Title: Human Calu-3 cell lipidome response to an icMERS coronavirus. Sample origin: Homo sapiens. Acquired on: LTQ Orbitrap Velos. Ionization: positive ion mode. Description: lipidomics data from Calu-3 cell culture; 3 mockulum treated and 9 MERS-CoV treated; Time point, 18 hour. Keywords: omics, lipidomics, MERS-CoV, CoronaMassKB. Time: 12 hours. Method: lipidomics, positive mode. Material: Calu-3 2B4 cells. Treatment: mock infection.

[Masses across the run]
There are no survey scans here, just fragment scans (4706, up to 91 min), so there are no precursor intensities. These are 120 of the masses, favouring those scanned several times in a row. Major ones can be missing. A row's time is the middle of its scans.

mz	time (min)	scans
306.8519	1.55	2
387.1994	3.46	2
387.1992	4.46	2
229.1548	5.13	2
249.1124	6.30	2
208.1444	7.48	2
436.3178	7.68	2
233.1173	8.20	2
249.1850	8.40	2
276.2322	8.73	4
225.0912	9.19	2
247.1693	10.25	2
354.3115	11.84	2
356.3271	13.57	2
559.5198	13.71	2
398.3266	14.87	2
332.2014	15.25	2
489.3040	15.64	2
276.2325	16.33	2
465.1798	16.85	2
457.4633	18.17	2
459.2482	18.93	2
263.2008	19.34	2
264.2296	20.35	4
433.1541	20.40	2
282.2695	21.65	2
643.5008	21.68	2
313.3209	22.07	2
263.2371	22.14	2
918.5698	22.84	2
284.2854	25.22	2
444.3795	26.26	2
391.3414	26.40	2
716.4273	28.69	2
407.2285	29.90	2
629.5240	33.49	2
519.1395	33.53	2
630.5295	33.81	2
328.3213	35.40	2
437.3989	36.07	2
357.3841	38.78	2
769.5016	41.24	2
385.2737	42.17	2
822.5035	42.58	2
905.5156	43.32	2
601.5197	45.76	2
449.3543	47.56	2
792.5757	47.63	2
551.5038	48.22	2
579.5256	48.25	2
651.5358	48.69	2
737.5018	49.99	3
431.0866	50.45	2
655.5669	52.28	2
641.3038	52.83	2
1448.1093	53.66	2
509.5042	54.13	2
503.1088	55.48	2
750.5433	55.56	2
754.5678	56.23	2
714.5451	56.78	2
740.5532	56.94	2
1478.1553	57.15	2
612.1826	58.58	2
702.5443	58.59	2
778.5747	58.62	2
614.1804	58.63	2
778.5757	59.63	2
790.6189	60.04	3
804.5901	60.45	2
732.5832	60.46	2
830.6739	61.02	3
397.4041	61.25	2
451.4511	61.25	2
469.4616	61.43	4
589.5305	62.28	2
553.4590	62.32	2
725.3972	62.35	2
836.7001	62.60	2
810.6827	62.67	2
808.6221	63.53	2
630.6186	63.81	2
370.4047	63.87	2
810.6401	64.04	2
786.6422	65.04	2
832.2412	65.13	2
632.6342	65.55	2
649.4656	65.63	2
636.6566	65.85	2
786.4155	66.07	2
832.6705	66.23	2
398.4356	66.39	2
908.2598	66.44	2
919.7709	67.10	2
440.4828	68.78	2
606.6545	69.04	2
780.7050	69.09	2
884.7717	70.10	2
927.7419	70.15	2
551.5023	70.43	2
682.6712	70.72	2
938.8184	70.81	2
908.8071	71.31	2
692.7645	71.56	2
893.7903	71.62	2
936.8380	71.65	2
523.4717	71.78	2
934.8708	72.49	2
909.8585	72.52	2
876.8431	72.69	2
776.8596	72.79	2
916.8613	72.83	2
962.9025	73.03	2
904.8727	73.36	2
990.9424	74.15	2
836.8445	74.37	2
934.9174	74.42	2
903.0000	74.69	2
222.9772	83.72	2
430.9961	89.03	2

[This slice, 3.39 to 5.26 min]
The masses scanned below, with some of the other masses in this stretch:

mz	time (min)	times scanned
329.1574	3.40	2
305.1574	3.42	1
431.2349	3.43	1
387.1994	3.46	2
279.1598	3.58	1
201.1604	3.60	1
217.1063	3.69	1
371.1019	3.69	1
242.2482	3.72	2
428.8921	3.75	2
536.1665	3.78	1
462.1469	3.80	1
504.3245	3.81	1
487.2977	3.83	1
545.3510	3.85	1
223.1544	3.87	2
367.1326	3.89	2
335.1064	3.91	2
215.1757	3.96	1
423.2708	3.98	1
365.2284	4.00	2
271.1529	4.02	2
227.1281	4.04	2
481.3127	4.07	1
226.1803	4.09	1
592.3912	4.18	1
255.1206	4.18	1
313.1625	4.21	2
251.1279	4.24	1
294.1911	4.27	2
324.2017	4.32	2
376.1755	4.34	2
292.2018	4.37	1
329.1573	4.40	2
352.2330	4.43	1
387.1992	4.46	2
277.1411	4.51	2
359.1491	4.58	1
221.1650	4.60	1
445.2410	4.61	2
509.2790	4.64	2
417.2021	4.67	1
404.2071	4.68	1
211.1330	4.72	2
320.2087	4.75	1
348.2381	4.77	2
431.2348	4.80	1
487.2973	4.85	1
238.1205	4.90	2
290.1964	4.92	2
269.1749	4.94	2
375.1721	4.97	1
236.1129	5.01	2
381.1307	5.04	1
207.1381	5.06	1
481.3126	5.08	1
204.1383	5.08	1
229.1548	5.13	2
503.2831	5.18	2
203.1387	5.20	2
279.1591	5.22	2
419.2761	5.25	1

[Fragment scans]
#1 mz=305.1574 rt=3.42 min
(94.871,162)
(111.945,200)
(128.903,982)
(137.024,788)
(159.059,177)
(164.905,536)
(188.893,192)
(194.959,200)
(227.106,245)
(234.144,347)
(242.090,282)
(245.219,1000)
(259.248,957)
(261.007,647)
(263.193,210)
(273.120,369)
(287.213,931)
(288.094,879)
The ion is C12H26NaO7+. This ion alone may not settle the call. Some main peaks are unassigned, so the spectrum may be mixed.

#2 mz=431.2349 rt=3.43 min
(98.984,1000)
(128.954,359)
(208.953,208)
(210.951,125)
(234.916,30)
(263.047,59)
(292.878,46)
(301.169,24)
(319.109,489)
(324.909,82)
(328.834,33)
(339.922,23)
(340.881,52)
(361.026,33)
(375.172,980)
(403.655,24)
Precursor loses C4H8 to 375.172. Tentative formulas, best first: C25H36O4P+, score 0.34.

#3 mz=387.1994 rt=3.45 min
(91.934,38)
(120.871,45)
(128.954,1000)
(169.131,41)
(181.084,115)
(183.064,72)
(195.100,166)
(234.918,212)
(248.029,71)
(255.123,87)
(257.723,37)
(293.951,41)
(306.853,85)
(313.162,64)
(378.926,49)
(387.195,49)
Tentative composition C17H32NaO8+. This scan alone may not settle the call. Some main peaks are unassigned, so the spectrum may be mixed.

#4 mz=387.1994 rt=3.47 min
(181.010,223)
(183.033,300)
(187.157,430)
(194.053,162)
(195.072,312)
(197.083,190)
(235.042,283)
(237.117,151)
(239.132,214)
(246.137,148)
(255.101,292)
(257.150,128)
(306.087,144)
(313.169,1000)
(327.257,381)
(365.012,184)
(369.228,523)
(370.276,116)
Tentative composition C17H32NaO8+. This scan alone may not settle the call. Some main peaks are unassigned, so the spectrum may be mixed.

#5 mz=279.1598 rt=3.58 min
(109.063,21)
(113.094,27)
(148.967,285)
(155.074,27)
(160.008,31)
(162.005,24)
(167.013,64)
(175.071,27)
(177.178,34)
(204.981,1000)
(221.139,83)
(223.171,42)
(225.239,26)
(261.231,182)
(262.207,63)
Tentative composition C16H23O4+. This scan alone may not settle the call. Some main peaks are unassigned, so the spectrum may be mixed.

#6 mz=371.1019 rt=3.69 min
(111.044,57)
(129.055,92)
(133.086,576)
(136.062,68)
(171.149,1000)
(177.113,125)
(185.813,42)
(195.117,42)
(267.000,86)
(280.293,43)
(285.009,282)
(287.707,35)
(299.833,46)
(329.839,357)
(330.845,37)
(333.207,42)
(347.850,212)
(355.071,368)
Likely siloxane background ion. This scan alone may not settle the call. (p = 0.93)

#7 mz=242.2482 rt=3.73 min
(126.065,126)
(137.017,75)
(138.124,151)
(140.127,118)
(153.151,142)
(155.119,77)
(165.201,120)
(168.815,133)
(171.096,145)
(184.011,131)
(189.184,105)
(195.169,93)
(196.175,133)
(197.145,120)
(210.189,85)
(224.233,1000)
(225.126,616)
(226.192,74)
Tentative composition C15H32NO+. Some main peaks are unassigned, so the spectrum may be mixed.

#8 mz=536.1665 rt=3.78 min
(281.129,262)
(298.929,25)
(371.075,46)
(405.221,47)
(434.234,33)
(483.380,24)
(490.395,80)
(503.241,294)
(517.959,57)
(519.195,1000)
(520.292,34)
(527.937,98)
Likely siloxane background ion. This scan alone may not settle the call. (p = 0.93)

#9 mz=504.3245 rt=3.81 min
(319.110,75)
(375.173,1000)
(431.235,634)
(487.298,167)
Precursor loses NH3 to 487.298. Tentative composition C29H47NO4P+. (p = 0.59).
Structure candidates for C29H43O4P [M+NH4]+, most likely first: 47% CC(C)(C)c1cc2c(c(C(C)(C)C)c1)OP(=O)(O)Oc1c(cc(C(C)(C)C)cc1C(C)(C)C)C2; 53% other

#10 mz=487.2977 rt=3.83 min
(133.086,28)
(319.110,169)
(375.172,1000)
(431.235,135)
Precursor loses C4H8 to 431.235. Tentatively CC(C)(C)c1cc2c(c(C(C)(C)C)c1)OP(=O)(O)Oc1c(cc(C(C)(C)C)cc1C(C)(C)C)C2 (C29H43O4P, [M+H]+). (p = 0.52). Likely class: Organic phosphoric acids and derivatives.
Structure candidates for C29H43O4P [M+H]+, most likely first: 52% CC(C)(C)c1cc2c(c(C(C)(C)C)c1)OP(=O)(O)Oc1c(cc(C(C)(C)C)cc1C(C)(C)C)C2; 48% other

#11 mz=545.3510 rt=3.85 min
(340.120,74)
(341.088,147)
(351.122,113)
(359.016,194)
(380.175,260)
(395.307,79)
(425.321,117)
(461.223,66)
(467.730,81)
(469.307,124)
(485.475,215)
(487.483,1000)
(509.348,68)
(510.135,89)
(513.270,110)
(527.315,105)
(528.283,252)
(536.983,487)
Tentative composition C31H50N2O4P+. This ion alone may not settle the call. Some main peaks are unassigned, so the spectrum may be mixed.

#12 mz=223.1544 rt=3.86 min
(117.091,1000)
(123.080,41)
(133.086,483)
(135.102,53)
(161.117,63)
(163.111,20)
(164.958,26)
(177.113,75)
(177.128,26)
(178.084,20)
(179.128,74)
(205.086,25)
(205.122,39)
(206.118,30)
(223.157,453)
Tentatively 3,6,9,12-Tetraoxatetradecan-1-ol, CCOCCOCCOCCOCCO (C10H22O5, [M+H]+). (p = 0.68). Likely class: Organooxygen compounds.
Structure candidates for C10H22O5 [M+H]+, most likely first: 68% 3,6,9,12-Tetraoxatetradecan-1-ol, CCOCCOCCOCCOCCO; 32% other

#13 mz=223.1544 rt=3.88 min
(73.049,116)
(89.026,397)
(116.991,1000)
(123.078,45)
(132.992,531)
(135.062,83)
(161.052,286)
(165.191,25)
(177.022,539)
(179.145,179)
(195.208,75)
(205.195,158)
The ion is C10H23O5+. This scan alone may not settle the call. Some main peaks are unassigned, so the spectrum may be mixed.

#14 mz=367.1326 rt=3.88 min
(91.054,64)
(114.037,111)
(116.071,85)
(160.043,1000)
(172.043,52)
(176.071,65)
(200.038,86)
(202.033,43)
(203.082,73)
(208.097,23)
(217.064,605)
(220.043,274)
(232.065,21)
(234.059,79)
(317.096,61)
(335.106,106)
Precursor loses CH4O to 335.106. [M+H]+ of C17H22N2O5S, probably COC(=O)C(NC(=O)Cc1ccccc1)C1NC(C(=O)O)C(C)(C)S1. (p = 0.72).
Structure candidates for C17H22N2O5S [M+H]+, most likely first: 72% COC(=O)C(NC(=O)Cc1ccccc1)C1NC(C(=O)O)C(C)(C)S1; 28% other

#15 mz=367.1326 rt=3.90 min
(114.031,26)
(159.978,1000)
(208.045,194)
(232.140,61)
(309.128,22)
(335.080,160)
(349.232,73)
The ion is C17H23N2O5S+. This scan alone may not settle the call. Some main peaks are unassigned, so the spectrum may be mixed.

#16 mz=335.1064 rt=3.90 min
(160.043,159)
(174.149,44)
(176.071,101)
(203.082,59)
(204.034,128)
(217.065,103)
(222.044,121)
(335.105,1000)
[M+H]+ of C16H18N2O4S; a weak lead is Penicillin G, CC1(C)SC2C(NC(=O)Cc3ccccc3)C(=O)N2C1C(=O)O or something close to it. (p = 0.52)

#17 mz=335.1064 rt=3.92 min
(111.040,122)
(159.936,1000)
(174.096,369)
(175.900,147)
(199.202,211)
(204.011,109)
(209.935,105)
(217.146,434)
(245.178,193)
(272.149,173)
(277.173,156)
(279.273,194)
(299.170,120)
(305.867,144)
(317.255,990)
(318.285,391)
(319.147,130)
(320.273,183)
The ion is C16H19N2O4S+. This scan alone may not settle the call. Some main peaks are unassigned, so the spectrum may be mixed.

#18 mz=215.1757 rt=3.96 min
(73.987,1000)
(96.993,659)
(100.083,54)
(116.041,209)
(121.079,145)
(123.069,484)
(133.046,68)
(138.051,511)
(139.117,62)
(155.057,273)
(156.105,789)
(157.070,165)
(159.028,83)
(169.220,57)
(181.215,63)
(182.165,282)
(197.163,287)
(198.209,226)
The ion is C11H23N2O2+. This scan alone may not settle the call. Some main peaks are unassigned, so the spectrum may be mixed.

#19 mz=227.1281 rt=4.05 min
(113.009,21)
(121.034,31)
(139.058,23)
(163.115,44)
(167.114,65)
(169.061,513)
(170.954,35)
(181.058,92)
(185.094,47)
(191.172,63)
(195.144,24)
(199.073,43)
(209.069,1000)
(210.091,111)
The ion is C12H19O4+. This scan alone may not settle the call. Some main peaks are unassigned, so the spectrum may be mixed.

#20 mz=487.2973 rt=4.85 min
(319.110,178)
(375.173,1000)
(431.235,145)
Precursor loses C4H8 to 431.235. Tentatively CC(C)(C)c1cc2c(c(C(C)(C)C)c1)OP(=O)(O)Oc1c(cc(C(C)(C)C)cc1C(C)(C)C)C2 (C29H43O4P, [M+H]+). (p = 0.54).
Structure candidates for C29H43O4P [M+H]+, most likely first: 54% CC(C)(C)c1cc2c(c(C(C)(C)C)c1)OP(=O)(O)Oc1c(cc(C(C)(C)C)cc1C(C)(C)C)C2; 4% CC(C)(C)c1ccc2c(C(C)(C)C)c1Cc1c(C(C)(C)C)ccc(c1C(C)(C)C)OP(=O)(O)O2; 4% COP1(=O)Oc2c(cc(C(C)(C)C)cc2C(C)(C)C)-c2cc(C(C)(C)C)cc(C(C)(C)C)c2O1; 4% CC(C)(C)c1cc2c(c(C(C)(C)C)c1)Cc1c(cc(C(C)(C)C)cc1C(C)(C)C)OP(=O)(O)O2; 34% other

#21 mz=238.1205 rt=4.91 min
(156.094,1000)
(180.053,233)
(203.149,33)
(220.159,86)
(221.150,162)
Tentative formulas, best first: C9H21NO4P+, score 0.21.

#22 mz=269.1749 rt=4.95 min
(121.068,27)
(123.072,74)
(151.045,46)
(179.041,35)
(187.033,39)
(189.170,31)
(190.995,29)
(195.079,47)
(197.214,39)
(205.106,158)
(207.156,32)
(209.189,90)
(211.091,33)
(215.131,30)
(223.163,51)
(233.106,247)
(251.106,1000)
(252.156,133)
The ion is C15H25O4+. This scan alone may not settle the call. Some main peaks are unassigned, so the spectrum may be mixed.

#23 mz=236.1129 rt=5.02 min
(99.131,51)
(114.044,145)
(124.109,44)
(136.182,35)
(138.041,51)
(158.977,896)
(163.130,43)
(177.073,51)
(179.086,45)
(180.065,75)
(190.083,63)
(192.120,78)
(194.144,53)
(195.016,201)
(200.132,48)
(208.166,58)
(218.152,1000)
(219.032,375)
Tentative composition C9H18NO6+. This scan alone may not settle the call. Some main peaks are unassigned, so the spectrum may be mixed.

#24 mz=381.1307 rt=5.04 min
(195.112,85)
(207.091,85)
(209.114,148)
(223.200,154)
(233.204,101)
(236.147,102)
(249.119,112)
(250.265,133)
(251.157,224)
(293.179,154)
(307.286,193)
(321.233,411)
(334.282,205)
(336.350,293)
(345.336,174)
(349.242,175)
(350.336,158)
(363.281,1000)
Tentative composition C20H22NaO6+. This scan alone may not settle the call.

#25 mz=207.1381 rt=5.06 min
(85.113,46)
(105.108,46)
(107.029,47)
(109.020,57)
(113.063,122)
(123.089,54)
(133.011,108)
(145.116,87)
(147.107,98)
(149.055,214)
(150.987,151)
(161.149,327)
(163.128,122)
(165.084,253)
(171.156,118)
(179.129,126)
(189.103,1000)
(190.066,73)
The ion is C13H19O2+. This scan alone may not settle the call. Some main peaks are unassigned, so the spectrum may be mixed.

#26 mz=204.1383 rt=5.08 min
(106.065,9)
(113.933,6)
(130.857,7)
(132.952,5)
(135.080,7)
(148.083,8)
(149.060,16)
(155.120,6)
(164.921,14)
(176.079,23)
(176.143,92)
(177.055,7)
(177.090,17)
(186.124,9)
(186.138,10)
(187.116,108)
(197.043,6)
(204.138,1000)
Precursor loses CO to 176.143. Tentative composition C13H18NO+.

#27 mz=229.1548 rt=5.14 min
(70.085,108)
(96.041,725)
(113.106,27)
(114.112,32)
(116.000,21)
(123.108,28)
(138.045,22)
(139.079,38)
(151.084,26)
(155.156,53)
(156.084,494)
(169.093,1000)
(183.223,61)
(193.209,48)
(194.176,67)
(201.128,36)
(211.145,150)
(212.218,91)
Precursor loses H2O to 211.145. Tentative composition C11H21N2O3+. This scan alone may not settle the call. Some main peaks are unassigned, so the spectrum may be mixed.

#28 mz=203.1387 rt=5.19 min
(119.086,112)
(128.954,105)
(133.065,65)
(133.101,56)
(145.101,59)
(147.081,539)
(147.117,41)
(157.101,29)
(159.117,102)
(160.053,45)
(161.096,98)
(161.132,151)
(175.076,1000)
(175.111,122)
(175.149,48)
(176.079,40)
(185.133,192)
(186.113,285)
Precursor loses NH3 to 186.113.

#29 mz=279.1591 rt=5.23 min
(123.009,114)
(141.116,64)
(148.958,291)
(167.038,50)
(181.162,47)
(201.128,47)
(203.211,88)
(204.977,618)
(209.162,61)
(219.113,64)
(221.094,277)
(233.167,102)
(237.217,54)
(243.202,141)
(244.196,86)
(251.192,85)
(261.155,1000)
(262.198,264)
Tentative composition C16H23O4+. Some main peaks are unassigned, so the spectrum may be mixed.

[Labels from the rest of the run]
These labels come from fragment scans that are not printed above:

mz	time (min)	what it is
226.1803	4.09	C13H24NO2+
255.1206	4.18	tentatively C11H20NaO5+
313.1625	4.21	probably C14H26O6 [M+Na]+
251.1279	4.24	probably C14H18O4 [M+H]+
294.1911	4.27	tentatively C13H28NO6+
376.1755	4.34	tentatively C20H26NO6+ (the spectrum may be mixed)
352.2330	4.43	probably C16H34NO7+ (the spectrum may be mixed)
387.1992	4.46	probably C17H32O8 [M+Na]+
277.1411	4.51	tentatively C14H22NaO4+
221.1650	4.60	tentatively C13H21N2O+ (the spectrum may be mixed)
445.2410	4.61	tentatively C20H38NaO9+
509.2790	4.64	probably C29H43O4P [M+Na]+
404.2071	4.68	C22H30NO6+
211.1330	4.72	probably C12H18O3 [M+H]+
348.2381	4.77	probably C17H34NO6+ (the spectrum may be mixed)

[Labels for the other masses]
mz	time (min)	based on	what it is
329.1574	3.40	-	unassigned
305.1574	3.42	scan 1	probably C12H26NaO7+ (the spectrum may be mixed)
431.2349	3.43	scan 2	unassigned
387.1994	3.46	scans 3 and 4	tentatively C17H32NaO8+ (the spectrum may be mixed)
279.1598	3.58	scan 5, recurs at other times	tentatively C16H23O4+ (the spectrum may be mixed) (perhaps background, or a peak's tail)
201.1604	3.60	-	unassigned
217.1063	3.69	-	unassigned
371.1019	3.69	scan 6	probably a siloxane background ion
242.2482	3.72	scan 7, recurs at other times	tentatively C15H32NO+ (the spectrum may be mixed) (perhaps background, or a peak's tail)
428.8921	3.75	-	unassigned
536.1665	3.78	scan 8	probably a siloxane background ion
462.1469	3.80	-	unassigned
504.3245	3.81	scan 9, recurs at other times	tentatively C29H47NO4P+ (perhaps background, or a peak's tail)
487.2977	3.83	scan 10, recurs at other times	tentatively CC(C)(C)c1cc2c(c(C(C)(C)C)c1)OP(=O)(O)Oc1c(cc(C(C)(C)C)cc1C(C)(C)C)C2, C29H43O4P [M+H]+, usually a lab contaminant (perhaps background, or a peak's tail)
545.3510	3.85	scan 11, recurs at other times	tentatively C31H50N2O4P+ (the spectrum may be mixed) (perhaps background, or a peak's tail)
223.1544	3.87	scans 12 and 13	tentatively 3,6,9,12-Tetraoxatetradecan-1-ol, C10H22O5 [M+H]+, usually a lab contaminant
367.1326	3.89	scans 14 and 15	likely COC(=O)C(NC(=O)Cc1ccccc1)C1NC(C(=O)O)C(C)(C)S1, C17H22N2O5S [M+H]+
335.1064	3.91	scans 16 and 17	tentatively Penicillin G or an isomer, C16H18N2O4S [M+H]+
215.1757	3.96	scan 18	probably C11H23N2O2+ (the spectrum may be mixed)
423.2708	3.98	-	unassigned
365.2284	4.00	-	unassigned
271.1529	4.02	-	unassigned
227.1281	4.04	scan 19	probably C12H19O4+ (the spectrum may be mixed)
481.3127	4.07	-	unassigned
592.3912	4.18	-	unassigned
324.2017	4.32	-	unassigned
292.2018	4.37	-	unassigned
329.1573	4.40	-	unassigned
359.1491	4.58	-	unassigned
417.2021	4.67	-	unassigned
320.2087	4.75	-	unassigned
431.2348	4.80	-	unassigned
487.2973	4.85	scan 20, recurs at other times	tentatively CC(C)(C)c1cc2c(c(C(C)(C)C)c1)OP(=O)(O)Oc1c(cc(C(C)(C)C)cc1C(C)(C)C)C2, C29H43O4P [M+H]+, usually a lab contaminant (perhaps background, or a peak's tail)
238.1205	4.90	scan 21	unassigned
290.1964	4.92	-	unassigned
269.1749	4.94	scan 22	probably C15H25O4+ (the spectrum may be mixed)
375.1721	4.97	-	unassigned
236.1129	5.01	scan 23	tentatively C9H18NO6+ (the spectrum may be mixed)
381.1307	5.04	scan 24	tentatively C20H22NaO6+
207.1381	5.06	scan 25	probably C13H19O2+ (the spectrum may be mixed)
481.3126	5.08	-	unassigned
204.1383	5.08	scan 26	tentatively C13H18NO+
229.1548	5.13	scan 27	tentatively C11H21N2O3+ (the spectrum may be mixed)
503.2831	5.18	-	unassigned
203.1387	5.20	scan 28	unassigned
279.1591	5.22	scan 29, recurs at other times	tentatively C16H23O4+ (the spectrum may be mixed) (perhaps background, or a peak's tail)
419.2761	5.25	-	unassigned